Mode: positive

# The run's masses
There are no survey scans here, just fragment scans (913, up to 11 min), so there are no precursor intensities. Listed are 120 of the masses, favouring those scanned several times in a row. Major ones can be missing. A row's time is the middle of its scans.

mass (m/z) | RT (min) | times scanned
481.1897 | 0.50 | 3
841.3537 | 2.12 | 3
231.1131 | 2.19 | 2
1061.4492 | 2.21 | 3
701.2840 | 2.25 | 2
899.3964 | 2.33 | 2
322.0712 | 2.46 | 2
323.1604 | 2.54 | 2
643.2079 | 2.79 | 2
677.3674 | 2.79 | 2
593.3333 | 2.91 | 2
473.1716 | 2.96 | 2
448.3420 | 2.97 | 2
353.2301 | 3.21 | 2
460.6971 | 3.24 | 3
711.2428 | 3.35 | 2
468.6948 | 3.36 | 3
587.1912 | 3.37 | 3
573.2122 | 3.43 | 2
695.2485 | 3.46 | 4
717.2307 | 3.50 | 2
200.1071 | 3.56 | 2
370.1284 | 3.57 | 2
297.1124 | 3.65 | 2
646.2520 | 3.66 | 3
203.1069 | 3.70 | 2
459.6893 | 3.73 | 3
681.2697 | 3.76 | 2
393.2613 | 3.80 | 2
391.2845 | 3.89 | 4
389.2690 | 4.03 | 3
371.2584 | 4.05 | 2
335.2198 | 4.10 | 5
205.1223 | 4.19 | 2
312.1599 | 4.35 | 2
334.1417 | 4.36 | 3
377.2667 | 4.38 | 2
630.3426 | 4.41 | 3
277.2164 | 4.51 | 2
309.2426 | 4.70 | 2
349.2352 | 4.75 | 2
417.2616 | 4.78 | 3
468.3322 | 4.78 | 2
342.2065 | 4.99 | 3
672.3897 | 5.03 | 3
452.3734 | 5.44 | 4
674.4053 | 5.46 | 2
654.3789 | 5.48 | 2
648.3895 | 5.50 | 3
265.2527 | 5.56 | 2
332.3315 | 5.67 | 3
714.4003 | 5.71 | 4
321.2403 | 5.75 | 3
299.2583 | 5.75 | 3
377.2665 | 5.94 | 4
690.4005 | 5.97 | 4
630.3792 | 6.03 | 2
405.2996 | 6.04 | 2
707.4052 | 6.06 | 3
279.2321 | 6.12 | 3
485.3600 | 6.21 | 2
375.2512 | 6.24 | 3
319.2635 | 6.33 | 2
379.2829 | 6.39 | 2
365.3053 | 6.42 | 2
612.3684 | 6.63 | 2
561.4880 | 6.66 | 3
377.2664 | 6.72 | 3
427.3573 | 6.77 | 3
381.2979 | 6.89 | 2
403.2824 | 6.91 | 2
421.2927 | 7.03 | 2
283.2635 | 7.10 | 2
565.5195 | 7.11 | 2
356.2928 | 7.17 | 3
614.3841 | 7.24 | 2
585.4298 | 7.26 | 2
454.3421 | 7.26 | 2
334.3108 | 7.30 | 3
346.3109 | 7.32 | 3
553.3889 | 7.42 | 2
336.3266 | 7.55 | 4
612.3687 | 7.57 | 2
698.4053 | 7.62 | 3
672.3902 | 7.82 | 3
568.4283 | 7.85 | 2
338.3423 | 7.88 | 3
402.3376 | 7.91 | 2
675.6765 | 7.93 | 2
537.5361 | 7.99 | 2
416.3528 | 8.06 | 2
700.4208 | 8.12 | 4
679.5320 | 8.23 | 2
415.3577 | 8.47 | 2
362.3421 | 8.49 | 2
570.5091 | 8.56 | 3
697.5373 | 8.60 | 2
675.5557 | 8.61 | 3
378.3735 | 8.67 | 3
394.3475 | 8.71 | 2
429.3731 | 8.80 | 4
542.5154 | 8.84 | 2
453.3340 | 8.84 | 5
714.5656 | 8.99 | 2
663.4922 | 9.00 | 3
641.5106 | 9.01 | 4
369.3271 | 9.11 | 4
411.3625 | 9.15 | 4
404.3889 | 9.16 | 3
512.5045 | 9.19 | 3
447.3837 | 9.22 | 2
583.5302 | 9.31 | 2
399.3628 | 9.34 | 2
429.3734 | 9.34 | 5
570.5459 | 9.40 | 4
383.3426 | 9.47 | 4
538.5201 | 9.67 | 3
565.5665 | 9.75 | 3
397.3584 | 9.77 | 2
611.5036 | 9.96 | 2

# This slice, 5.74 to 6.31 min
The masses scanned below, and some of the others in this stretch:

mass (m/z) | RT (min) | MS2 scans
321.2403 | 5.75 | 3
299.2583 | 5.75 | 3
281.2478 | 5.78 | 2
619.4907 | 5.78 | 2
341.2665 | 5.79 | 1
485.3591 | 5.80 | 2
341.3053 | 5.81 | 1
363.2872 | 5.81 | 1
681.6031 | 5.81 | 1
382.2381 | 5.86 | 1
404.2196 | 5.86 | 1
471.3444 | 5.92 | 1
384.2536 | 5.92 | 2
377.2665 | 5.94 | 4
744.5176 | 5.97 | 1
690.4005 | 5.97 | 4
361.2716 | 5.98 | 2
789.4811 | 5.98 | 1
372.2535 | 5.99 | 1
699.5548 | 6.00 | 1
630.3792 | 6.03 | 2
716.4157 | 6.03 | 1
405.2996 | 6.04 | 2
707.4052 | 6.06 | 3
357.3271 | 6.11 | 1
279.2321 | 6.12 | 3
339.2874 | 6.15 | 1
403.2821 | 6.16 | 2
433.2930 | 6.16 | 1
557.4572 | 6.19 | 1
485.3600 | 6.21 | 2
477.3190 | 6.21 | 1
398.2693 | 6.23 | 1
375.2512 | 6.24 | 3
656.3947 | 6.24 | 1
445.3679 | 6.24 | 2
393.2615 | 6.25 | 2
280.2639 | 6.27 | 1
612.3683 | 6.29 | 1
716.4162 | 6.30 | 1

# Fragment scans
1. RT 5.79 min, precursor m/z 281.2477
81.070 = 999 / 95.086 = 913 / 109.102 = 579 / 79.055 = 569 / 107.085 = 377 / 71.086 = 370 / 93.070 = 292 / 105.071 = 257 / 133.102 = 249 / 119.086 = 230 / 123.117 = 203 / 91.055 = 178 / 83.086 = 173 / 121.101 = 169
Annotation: Tentatively the lipid FA 18:1;O (C18H34O3, [M+H-H2O]+).
Assigned peaks:
  71.086: C5H11+
  79.055: C6H7+
  81.070: C6H9+
  83.086: C6H11+ loss of C12H22O2
  91.055: C7H7+
  93.070: C7H9+ loss of C11H24O2
  95.086: C7H11+ loss of C11H22O2
  105.071: C8H9+
  107.085: C8H11+ loss of C10H22O2
  109.102: C8H13+ loss of C10H20O2
  119.086: C9H11+
  121.101: C9H13+ loss of C9H20O2
  123.117: C9H15+ loss of C9H18O2

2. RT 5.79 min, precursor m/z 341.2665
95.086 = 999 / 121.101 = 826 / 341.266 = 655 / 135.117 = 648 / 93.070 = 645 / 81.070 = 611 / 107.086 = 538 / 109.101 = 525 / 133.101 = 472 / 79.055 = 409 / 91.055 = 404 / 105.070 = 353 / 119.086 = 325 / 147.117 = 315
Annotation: Formula only (level 4): C18H38O4, [M+Na]+.
Assigned peaks:
  79.055: C6H7+
  81.070: C6H9+
  91.055: C7H7+
  93.070: C7H9+
  95.086: C7H11+
  105.070: C8H9+
  107.086: C8H11+
  109.101: C8H13+
  119.086: C9H11+
  121.101: C9H13+
  133.101: C10H13+
  135.117: C10H15+
  147.117: C11H15+
  341.266: C18H38NaO4+ precursor

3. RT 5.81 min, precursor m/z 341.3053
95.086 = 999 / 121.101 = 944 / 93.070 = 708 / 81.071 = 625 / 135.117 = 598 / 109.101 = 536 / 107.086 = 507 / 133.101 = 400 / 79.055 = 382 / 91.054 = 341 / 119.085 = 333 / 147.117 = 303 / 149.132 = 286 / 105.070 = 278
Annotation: The ion is C21H41O3+.
Assigned peaks:
  79.055: C6H7+
  81.071: C6H9+
  91.054: C7H7+
  93.070: C7H9+
  95.086: C7H11+
  105.070: C8H9+
  107.086: C8H11+
  109.101: C8H13+
  119.085: C9H11+
  121.101: C9H13+
  133.101: C10H13+
  135.117: C10H15+
  147.117: C11H15+
  149.132: C11H17+

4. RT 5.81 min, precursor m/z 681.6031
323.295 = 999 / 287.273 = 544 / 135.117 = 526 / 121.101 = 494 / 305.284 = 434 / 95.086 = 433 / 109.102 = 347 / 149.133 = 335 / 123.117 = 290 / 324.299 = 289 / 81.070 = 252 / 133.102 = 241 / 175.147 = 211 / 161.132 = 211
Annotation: The ion is C42H81O6+.
Assigned peaks:
  81.070: C6H9+
  95.086: C7H11+
  109.102: C8H13+
  121.101: C9H13+
  123.117: C9H15+
  133.102: C10H13+
  135.117: C10H15+
  149.133: C11H17+
  161.132: C12H17+
  175.147: C13H19+
  287.273: C21H35+
  305.284: C21H37O+
  323.295: C21H39O2+

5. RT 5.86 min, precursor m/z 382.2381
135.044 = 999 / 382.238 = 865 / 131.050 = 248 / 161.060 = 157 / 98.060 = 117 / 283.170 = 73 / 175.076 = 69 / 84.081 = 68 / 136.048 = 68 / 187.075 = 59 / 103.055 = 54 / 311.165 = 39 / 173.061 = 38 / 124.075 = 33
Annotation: [M+H]+ of C24H31NO3; a weak lead is O=C(C=CC=CCCCCCCC=Cc1ccc2c(c1)OCO2)N1CCCC1 or something close to it. Class: Benzodioxoles.
Assigned peaks:
  84.081: C5H10N+
  98.060: C5H8NO+
  103.055: C8H7+
  131.050: C9H7O+
  135.044: C8H7O2+
  161.060: C10H9O2+
  175.076: C11H11O2+
  187.075: C12H11O2+ loss of C12H21NO
  283.170: C19H23O2+ loss of C5H9NO
  382.238: C24H32NO3+ precursor

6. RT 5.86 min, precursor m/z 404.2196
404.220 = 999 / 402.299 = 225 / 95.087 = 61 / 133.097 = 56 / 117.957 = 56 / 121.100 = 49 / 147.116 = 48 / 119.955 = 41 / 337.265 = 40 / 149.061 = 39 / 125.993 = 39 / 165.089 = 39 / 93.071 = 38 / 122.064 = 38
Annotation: Elutes with scan 5, and together they fit one molecule, C24H31NO3, as [M+H]+ there and [M+Na]+ here. That would make the ion C24H31NNaO3+.

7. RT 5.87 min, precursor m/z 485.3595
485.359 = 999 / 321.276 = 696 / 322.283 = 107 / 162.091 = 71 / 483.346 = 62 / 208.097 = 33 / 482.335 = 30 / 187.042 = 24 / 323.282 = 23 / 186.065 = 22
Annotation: Best ion formula, uncertain: C29H50NaO4+. This ion alone may not settle the call.
Assigned peaks:
  321.276: C19H38NaO2+ loss of C10H12O2
  485.359: C29H50NaO4+ precursor

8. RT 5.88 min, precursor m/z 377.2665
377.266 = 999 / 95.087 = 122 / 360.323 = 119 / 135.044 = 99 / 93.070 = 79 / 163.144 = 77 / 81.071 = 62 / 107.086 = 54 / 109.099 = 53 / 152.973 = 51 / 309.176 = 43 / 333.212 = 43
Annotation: Best ion formula, uncertain: C21H38NaO4+. A better scan would help confirm this.

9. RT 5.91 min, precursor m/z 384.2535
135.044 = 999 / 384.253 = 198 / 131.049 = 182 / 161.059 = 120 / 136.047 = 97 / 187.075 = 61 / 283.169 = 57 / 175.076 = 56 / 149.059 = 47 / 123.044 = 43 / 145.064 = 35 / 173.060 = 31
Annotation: Neutral formula C24H33NO3 ([M+H]+); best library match guineensine, SMILES C(CCC=Cc1ccc2c(c1)OCO2)CCCC=CC=CC(=O)NCC(C)C. Chain, branch and double-bond positions are not determined.
Assigned peaks:
  123.044: C7H7O2+
  131.049: C9H7O+
  135.044: C8H7O2+
  149.059: C9H9O2+
  161.059: C10H9O2+
  173.060: C11H9O2+
  175.076: C11H11O2+
  187.075: C12H11O2+ loss of C12H23NO
  283.169: C19H23O2+ loss of C5H11NO
  384.253: C24H34NO3+ precursor

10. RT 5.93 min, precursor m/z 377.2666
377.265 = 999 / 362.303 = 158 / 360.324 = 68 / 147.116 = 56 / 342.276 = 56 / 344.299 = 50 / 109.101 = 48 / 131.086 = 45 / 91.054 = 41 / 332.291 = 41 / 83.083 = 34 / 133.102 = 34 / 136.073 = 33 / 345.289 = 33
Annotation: Best ion formula, uncertain: C21H38NaO4+. A better scan would help confirm this.

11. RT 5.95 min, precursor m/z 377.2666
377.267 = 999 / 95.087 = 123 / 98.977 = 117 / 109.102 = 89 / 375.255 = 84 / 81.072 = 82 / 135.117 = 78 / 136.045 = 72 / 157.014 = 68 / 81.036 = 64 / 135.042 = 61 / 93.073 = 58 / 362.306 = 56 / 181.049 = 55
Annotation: Best ion formula, uncertain: C21H38NaO4+.

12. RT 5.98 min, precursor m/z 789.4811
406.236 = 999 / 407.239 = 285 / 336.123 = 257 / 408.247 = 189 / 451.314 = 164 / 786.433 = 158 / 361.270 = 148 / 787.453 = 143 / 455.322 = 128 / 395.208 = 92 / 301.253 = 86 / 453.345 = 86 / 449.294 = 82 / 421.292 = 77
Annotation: Elutes with scan 9, and together they fit one molecule, C24H33NO3, as [M+H]+ there and [2M+Na]+ here. [2M+Na]+ of C24H33NO3; probably guineensine, CC(C)CNC(=O)C=CC=CCCCCCCC=Cc1ccc2c(c1)OCO2 or a near isomer. This ion alone may not settle the call.
Assigned peaks:
  301.253: C21H33O+
  336.123: C20H18NO4+
  361.270: C18H37N2O5+
  406.236: C24H33NNaO3+
  449.294: C30H38N2Na+
  451.314: C23H44N2NaO5+
  453.345: C27H46N2NaO2+

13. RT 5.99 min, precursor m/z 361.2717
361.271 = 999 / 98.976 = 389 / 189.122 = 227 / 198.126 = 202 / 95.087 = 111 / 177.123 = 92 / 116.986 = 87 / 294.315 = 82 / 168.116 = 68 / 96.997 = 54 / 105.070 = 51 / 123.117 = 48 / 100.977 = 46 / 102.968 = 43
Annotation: The ion is C21H38NaO3+. This ion alone may not settle the call.

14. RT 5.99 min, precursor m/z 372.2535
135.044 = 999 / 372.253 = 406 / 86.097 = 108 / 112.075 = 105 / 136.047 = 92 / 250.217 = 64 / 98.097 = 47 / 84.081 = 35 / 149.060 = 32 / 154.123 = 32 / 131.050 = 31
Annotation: Ion C23H34NO3+, likely [M+H]+ of C23H33NO3; structure open.
Possible structures for C23H33NO3 [M+H]+ (probability):
  22% 11-(1,3-benzodioxol-5-yl)-1-piperidin-1-ylundec-10-en-1-one, O=C(CCCCCCCCC=Cc1ccc2c(c1)OCO2)N1CCCCC1 (in silico)
  78% none of these
Assigned peaks:
  86.097: C5H12N+
  98.097: C6H12N+
  112.075: C6H10NO+
  135.044: C8H7O2+
  250.217: C16H28NO+ loss of C7H6O2
  372.253: C23H34NO3+ precursor

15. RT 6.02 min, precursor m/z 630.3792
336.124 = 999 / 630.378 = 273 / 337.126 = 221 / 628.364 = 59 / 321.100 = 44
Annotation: Ranked ion formulas (unconfirmed): C31H56N3O8S+, score 0.40.

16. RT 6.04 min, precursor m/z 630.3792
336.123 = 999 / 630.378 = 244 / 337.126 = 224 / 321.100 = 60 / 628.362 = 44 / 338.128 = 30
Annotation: Ranked ion formulas (unconfirmed): C31H56N3O8S+, score 0.30.

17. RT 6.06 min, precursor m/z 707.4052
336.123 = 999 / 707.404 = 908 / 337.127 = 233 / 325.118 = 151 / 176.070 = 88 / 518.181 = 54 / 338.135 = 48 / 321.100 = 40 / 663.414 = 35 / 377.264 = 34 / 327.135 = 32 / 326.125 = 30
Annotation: Ranked ion formulas (unconfirmed): C36H59N4O8S+, score 0.10.

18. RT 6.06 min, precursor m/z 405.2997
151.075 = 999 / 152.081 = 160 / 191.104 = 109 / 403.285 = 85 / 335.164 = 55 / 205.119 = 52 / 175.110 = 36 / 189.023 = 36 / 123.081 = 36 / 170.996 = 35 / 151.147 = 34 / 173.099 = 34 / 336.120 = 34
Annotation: Ranked ion formulas (unconfirmed): C25H41O4+, score 0.65. If right, neutral C25H40O4, [M+H]+.

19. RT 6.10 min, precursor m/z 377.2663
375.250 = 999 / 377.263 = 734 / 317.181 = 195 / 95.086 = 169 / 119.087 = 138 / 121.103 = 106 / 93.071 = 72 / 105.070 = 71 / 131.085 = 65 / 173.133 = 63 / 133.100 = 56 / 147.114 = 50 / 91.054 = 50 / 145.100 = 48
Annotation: Fragments with one fitting formula: 173.133 C13H17+, 105.070 C8H9+, 95.086 C7H11+.

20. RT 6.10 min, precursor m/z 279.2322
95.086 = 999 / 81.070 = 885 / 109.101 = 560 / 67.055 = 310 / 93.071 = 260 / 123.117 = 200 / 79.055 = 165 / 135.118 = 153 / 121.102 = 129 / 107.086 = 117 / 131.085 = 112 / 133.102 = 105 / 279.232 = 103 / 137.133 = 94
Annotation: Probably FA 18:3, C18H30O2, as [M+H]+.
Assigned peaks:
  67.055: C5H7+
  79.055: C6H7+
  81.070: C6H9+ loss of C12H22O2
  93.071: C7H9+ loss of C11H22O2
  95.086: C7H11+ loss of C11H20O2
  107.086: C8H11+ loss of C10H20O2
  109.101: C8H13+ loss of C10H18O2
  121.102: C9H13+ loss of C9H18O2
  123.117: C9H15+ loss of C9H16O2
  131.085: C10H11+
  133.102: C10H13+ loss of C8H18O2
  135.118: C10H15+ loss of C8H16O2
  137.133: C10H17+ loss of C8H14O2
  279.232: C18H31O2+ precursor

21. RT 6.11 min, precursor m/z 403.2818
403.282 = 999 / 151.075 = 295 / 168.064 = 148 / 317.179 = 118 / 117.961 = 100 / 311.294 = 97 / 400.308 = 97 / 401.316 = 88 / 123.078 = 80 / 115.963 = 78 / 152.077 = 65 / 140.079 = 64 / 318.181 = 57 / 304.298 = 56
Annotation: Unknown.

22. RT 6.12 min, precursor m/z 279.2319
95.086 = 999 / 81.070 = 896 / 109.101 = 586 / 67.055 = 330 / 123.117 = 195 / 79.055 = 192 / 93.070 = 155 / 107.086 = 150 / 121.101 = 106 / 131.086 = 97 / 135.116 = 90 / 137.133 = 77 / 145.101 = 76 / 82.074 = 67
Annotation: The ion is C18H31O2+. Class: Fatty Acyls.
Assigned peaks:
  67.055: C5H7+
  79.055: C6H7+
  81.070: C6H9+ loss of C12H22O2
  93.070: C7H9+ loss of C11H22O2
  95.086: C7H11+ loss of C11H20O2
  107.086: C8H11+ loss of C10H20O2
  109.101: C8H13+ loss of C10H18O2
  121.101: C9H13+ loss of C9H18O2
  123.117: C9H15+ loss of C9H16O2
  131.086: C10H11+
  135.116: C10H15+ loss of C8H16O2
  137.133: C10H17+ loss of C8H14O2
  145.101: C11H13+

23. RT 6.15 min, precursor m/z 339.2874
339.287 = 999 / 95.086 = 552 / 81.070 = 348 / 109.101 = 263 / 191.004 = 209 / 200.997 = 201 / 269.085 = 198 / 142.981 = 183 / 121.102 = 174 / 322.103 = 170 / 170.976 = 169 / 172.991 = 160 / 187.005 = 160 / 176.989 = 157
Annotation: Fragments with one fitting formula: 109.101 C8H13+, 95.086 C7H11+, 81.070 C6H9+.

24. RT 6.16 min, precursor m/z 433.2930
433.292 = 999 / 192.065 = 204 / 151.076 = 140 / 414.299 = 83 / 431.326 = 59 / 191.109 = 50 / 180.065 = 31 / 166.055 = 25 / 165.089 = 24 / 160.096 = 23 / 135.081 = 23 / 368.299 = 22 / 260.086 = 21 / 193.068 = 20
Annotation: Fragments with one fitting formula: 151.076 C9H11O2+, 135.081 C9H11O+.

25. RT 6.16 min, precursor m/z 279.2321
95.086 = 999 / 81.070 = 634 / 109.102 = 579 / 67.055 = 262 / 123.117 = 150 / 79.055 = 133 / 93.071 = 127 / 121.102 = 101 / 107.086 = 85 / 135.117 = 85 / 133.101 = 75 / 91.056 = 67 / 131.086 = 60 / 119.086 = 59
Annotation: Probably FA 18:3, C18H30O2, as [M+H]+.
Assigned peaks:
  67.055: C5H7+
  79.055: C6H7+
  81.070: C6H9+ loss of C12H22O2
  93.071: C7H9+ loss of C11H22O2
  95.086: C7H11+ loss of C11H20O2
  107.086: C8H11+ loss of C10H20O2
  109.102: C8H13+ loss of C10H18O2
  119.086: C9H11+ loss of C9H20O2
  121.102: C9H13+ loss of C9H18O2
  123.117: C9H15+ loss of C9H16O2
  131.086: C10H11+
  133.101: C10H13+ loss of C8H18O2
  135.117: C10H15+ loss of C8H16O2

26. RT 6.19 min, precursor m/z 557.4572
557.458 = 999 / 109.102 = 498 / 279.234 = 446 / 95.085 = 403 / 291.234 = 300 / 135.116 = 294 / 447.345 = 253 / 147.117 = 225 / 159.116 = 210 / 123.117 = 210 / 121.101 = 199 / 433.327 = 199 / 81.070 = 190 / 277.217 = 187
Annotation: Elutes with scan 20, and together they fit one molecule, C18H30O2, as [M+H]+ there and [2M+H]+ here. That would make the ion C36H61O4+.
Assigned peaks:
  81.070: C6H9+
  95.085: C7H11+
  109.102: C8H13+
  121.101: C9H13+
  123.117: C9H15+
  147.117: C11H15+
  277.217: C18H29O2+
  557.458: C36H61O4+ precursor

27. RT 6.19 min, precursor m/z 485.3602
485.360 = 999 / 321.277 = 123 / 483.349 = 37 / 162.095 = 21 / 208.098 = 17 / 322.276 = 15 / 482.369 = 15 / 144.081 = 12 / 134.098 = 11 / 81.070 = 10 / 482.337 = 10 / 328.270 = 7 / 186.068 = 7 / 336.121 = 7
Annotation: Fragments with one fitting formula: 144.081 C10H10N+, 81.070 C6H9+.

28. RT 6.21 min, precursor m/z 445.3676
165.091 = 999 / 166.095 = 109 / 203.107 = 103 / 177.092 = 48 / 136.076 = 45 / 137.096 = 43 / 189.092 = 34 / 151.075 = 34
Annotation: The ion is C29H49O3+.
Possible structures for C29H48O3 [M+H]+ (probability):
  7% Cc1c(C)c2c(c(C)c1O)CC(=O)C(C)(CCCC(C)CCCC(C)CCCC(C)C)O2
  5% Cc1c(C)c2c(c(C)c1O)CCC(C)(CCCC(C)CCCC(C)CCCC(C)C=O)O2 (in silico)
  88% none of these
Assigned peaks:
  137.096: C9H13O+
  165.091: C10H13O2+
  177.092: C11H13O2+
  203.107: C13H15O2+

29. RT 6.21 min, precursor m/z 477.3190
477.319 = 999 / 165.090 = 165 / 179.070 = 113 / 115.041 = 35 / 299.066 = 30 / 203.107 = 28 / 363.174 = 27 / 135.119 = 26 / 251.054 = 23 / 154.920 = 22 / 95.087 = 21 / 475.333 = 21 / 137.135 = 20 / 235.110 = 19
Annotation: No confident match or formula.

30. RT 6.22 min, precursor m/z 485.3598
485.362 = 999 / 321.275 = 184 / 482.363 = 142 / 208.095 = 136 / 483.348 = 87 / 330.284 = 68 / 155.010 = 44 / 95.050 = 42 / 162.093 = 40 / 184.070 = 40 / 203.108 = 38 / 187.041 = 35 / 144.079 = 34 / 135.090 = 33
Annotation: Fragments with one fitting formula: 95.050 C6H7O+.

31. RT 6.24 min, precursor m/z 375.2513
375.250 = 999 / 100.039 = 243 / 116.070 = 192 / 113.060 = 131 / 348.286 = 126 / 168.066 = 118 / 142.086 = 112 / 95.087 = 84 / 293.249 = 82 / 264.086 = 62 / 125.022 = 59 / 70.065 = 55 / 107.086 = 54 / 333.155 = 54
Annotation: Fragments with one fitting formula: 168.066 C8H10NO3+, 142.086 C7H12NO2+, 113.060 C6H9O2+, 107.086 C8H11+, 100.039 C4H6NO2+, 70.065 C4H8N+. Commonly read as 70.065 (proline immonium), though other structures fit.

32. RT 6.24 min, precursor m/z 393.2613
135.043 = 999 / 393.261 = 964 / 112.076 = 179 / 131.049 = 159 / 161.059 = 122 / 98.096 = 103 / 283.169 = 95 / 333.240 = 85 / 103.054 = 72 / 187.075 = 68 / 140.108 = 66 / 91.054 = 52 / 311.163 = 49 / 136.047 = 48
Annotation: Fragments with one fitting formula: 140.108 C8H14NO+, 112.076 C6H10NO+, 103.054 C8H7+, 98.096 C6H12N+.

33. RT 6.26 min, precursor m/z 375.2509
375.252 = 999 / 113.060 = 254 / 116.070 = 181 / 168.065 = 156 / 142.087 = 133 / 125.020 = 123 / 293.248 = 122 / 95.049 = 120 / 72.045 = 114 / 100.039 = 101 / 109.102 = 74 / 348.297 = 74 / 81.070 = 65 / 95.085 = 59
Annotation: Fragments with one fitting formula: 113.060 C6H9O2+, 109.102 C8H13+, 95.085 C7H11+, 95.049 C6H7O+, 81.070 C6H9+.

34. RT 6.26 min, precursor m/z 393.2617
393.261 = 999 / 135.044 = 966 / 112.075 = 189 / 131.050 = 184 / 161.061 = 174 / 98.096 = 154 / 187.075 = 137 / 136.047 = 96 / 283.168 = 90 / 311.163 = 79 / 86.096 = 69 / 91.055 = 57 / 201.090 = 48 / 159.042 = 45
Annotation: Fragments with one fitting formula: 112.075 C6H10NO+, 98.096 C6H12N+, 86.096 C5H12N+.

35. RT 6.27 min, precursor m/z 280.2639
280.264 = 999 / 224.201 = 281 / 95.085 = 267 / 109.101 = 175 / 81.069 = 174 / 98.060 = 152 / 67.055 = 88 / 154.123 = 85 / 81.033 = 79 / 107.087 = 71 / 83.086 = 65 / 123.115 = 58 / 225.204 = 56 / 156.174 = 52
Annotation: Tentatively the lipid FA 14:2 amide of isobutylamine (C18H33NO, [M+H]+).
Assigned peaks:
  67.055: C5H7+
  81.033: C5H5O+ loss of C13H29N
  83.086: C6H11+ loss of C12H23NO
  95.085: C7H11+ loss of C11H23NO
  98.060: C5H8NO+ loss of C13H26
  109.101: C8H13+ loss of C10H21NO
  154.123: C9H16NO+ loss of C9H18
  156.174: C10H22N+ loss of C8H12O
  224.201: C14H26NO+ loss of C4H8
  280.264: C18H34NO+ precursor

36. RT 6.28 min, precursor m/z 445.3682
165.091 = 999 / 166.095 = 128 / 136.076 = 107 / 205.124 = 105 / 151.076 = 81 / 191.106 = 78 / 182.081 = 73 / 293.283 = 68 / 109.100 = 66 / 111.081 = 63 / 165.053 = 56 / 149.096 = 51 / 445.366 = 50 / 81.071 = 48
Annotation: Ion C29H49O3+, likely [M+H]+ of C29H48O3; structure open. A better scan would help confirm this.
Assigned peaks:
  81.071: C6H9+
  111.081: C7H11O+
  149.096: C10H13O+
  151.076: C9H11O2+
  165.091: C10H13O2+
  445.366: C29H49O3+ precursor

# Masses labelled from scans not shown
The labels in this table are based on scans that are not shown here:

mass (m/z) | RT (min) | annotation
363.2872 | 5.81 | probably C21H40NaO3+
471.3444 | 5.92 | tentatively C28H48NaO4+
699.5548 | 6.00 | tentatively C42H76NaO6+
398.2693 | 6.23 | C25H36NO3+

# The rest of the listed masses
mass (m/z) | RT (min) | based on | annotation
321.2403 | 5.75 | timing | probably [M+Na]+ of the molecule that gives 281.2478 (tentatively FA 18:1;O)
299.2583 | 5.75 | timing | probably [M+H]+ of the molecule that gives 281.2478 (tentatively FA 18:1;O)
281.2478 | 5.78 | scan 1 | tentatively FA 18:1;O, C18H34O3 [M+H-H2O]+
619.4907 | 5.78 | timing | probably [2M+Na]+ of the molecule that gives 281.2478 (tentatively FA 18:1;O)
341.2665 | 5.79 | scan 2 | probably C18H38O4 [M+Na]+
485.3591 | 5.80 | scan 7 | tentatively C29H50NaO4+
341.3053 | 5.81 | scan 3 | C21H41O3+
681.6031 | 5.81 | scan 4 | C42H81O6+
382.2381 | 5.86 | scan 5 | tentatively O=C(C=CC=CCCCCCCC=Cc1ccc2c(c1)OCO2)N1CCCC1 or an isomer, C24H31NO3 [M+H]+
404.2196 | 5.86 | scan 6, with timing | probably [M+Na]+ of the molecule that gives 382.2381 (tentatively O=C(C=CC=CCCCCCCC=Cc1ccc2c(c1)OCO2)N1CCCC1 or an isomer)
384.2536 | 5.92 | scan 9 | putatively guineensine or an isomer, C24H33NO3 [M+H]+
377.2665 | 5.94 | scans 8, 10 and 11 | tentatively C21H38NaO4+
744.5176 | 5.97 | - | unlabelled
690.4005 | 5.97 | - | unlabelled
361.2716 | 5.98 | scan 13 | probably C21H38NaO3+
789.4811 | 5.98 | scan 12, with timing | probably [2M+Na]+ of the molecule that gives 384.2536 (putatively guineensine or an isomer)
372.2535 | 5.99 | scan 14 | probably C23H33NO3 [M+H]+
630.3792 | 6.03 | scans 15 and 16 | unlabelled
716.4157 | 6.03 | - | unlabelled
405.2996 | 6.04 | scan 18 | unlabelled
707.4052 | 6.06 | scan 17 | unlabelled
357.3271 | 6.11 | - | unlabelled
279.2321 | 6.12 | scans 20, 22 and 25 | likely FA 18:3, C18H30O2 [M+H]+
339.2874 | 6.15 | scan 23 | unlabelled
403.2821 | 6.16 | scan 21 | unlabelled
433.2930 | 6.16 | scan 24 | unlabelled
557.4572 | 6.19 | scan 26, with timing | probably [2M+H]+ of the molecule that gives 279.2321 (likely FA 18:3)
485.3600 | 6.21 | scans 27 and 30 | unlabelled
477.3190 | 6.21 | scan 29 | unlabelled
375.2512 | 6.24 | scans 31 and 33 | unlabelled
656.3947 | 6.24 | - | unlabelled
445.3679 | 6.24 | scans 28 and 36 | probably C29H48O3 [M+H]+
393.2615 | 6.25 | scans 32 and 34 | unlabelled
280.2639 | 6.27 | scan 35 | tentatively FA 14:2 amide of isobutylamine, C18H33NO [M+H]+
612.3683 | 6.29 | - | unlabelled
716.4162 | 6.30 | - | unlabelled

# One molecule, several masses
- At 5.78 min, 4 masses probably come from one molecule, tentatively FA 18:1;O (C18H34O3): 281.2478 [M+H-H2O]+, 299.2583 [M+H]+, 321.2403 [M+Na]+ and 619.4907 [2M+Na]+.
- At 5.86 min, 2 masses probably come from one molecule, tentatively O=C(C=CC=CCCCCCCC=Cc1ccc2c(c1)OCO2)N1CCCC1 or an isomer (C24H31NO3): 382.2381 [M+H]+ and 404.2196 [M+Na]+.
- At 5.92 min, 2 masses probably come from one molecule, putatively guineensine or an isomer (C24H33NO3): 384.2536 [M+H]+ and 789.4811 [2M+Na]+.
- At 6.12 min, 2 masses probably come from one molecule, likely FA 18:3 (C18H30O2): 279.2321 [M+H]+ and 557.4572 [2M+H]+.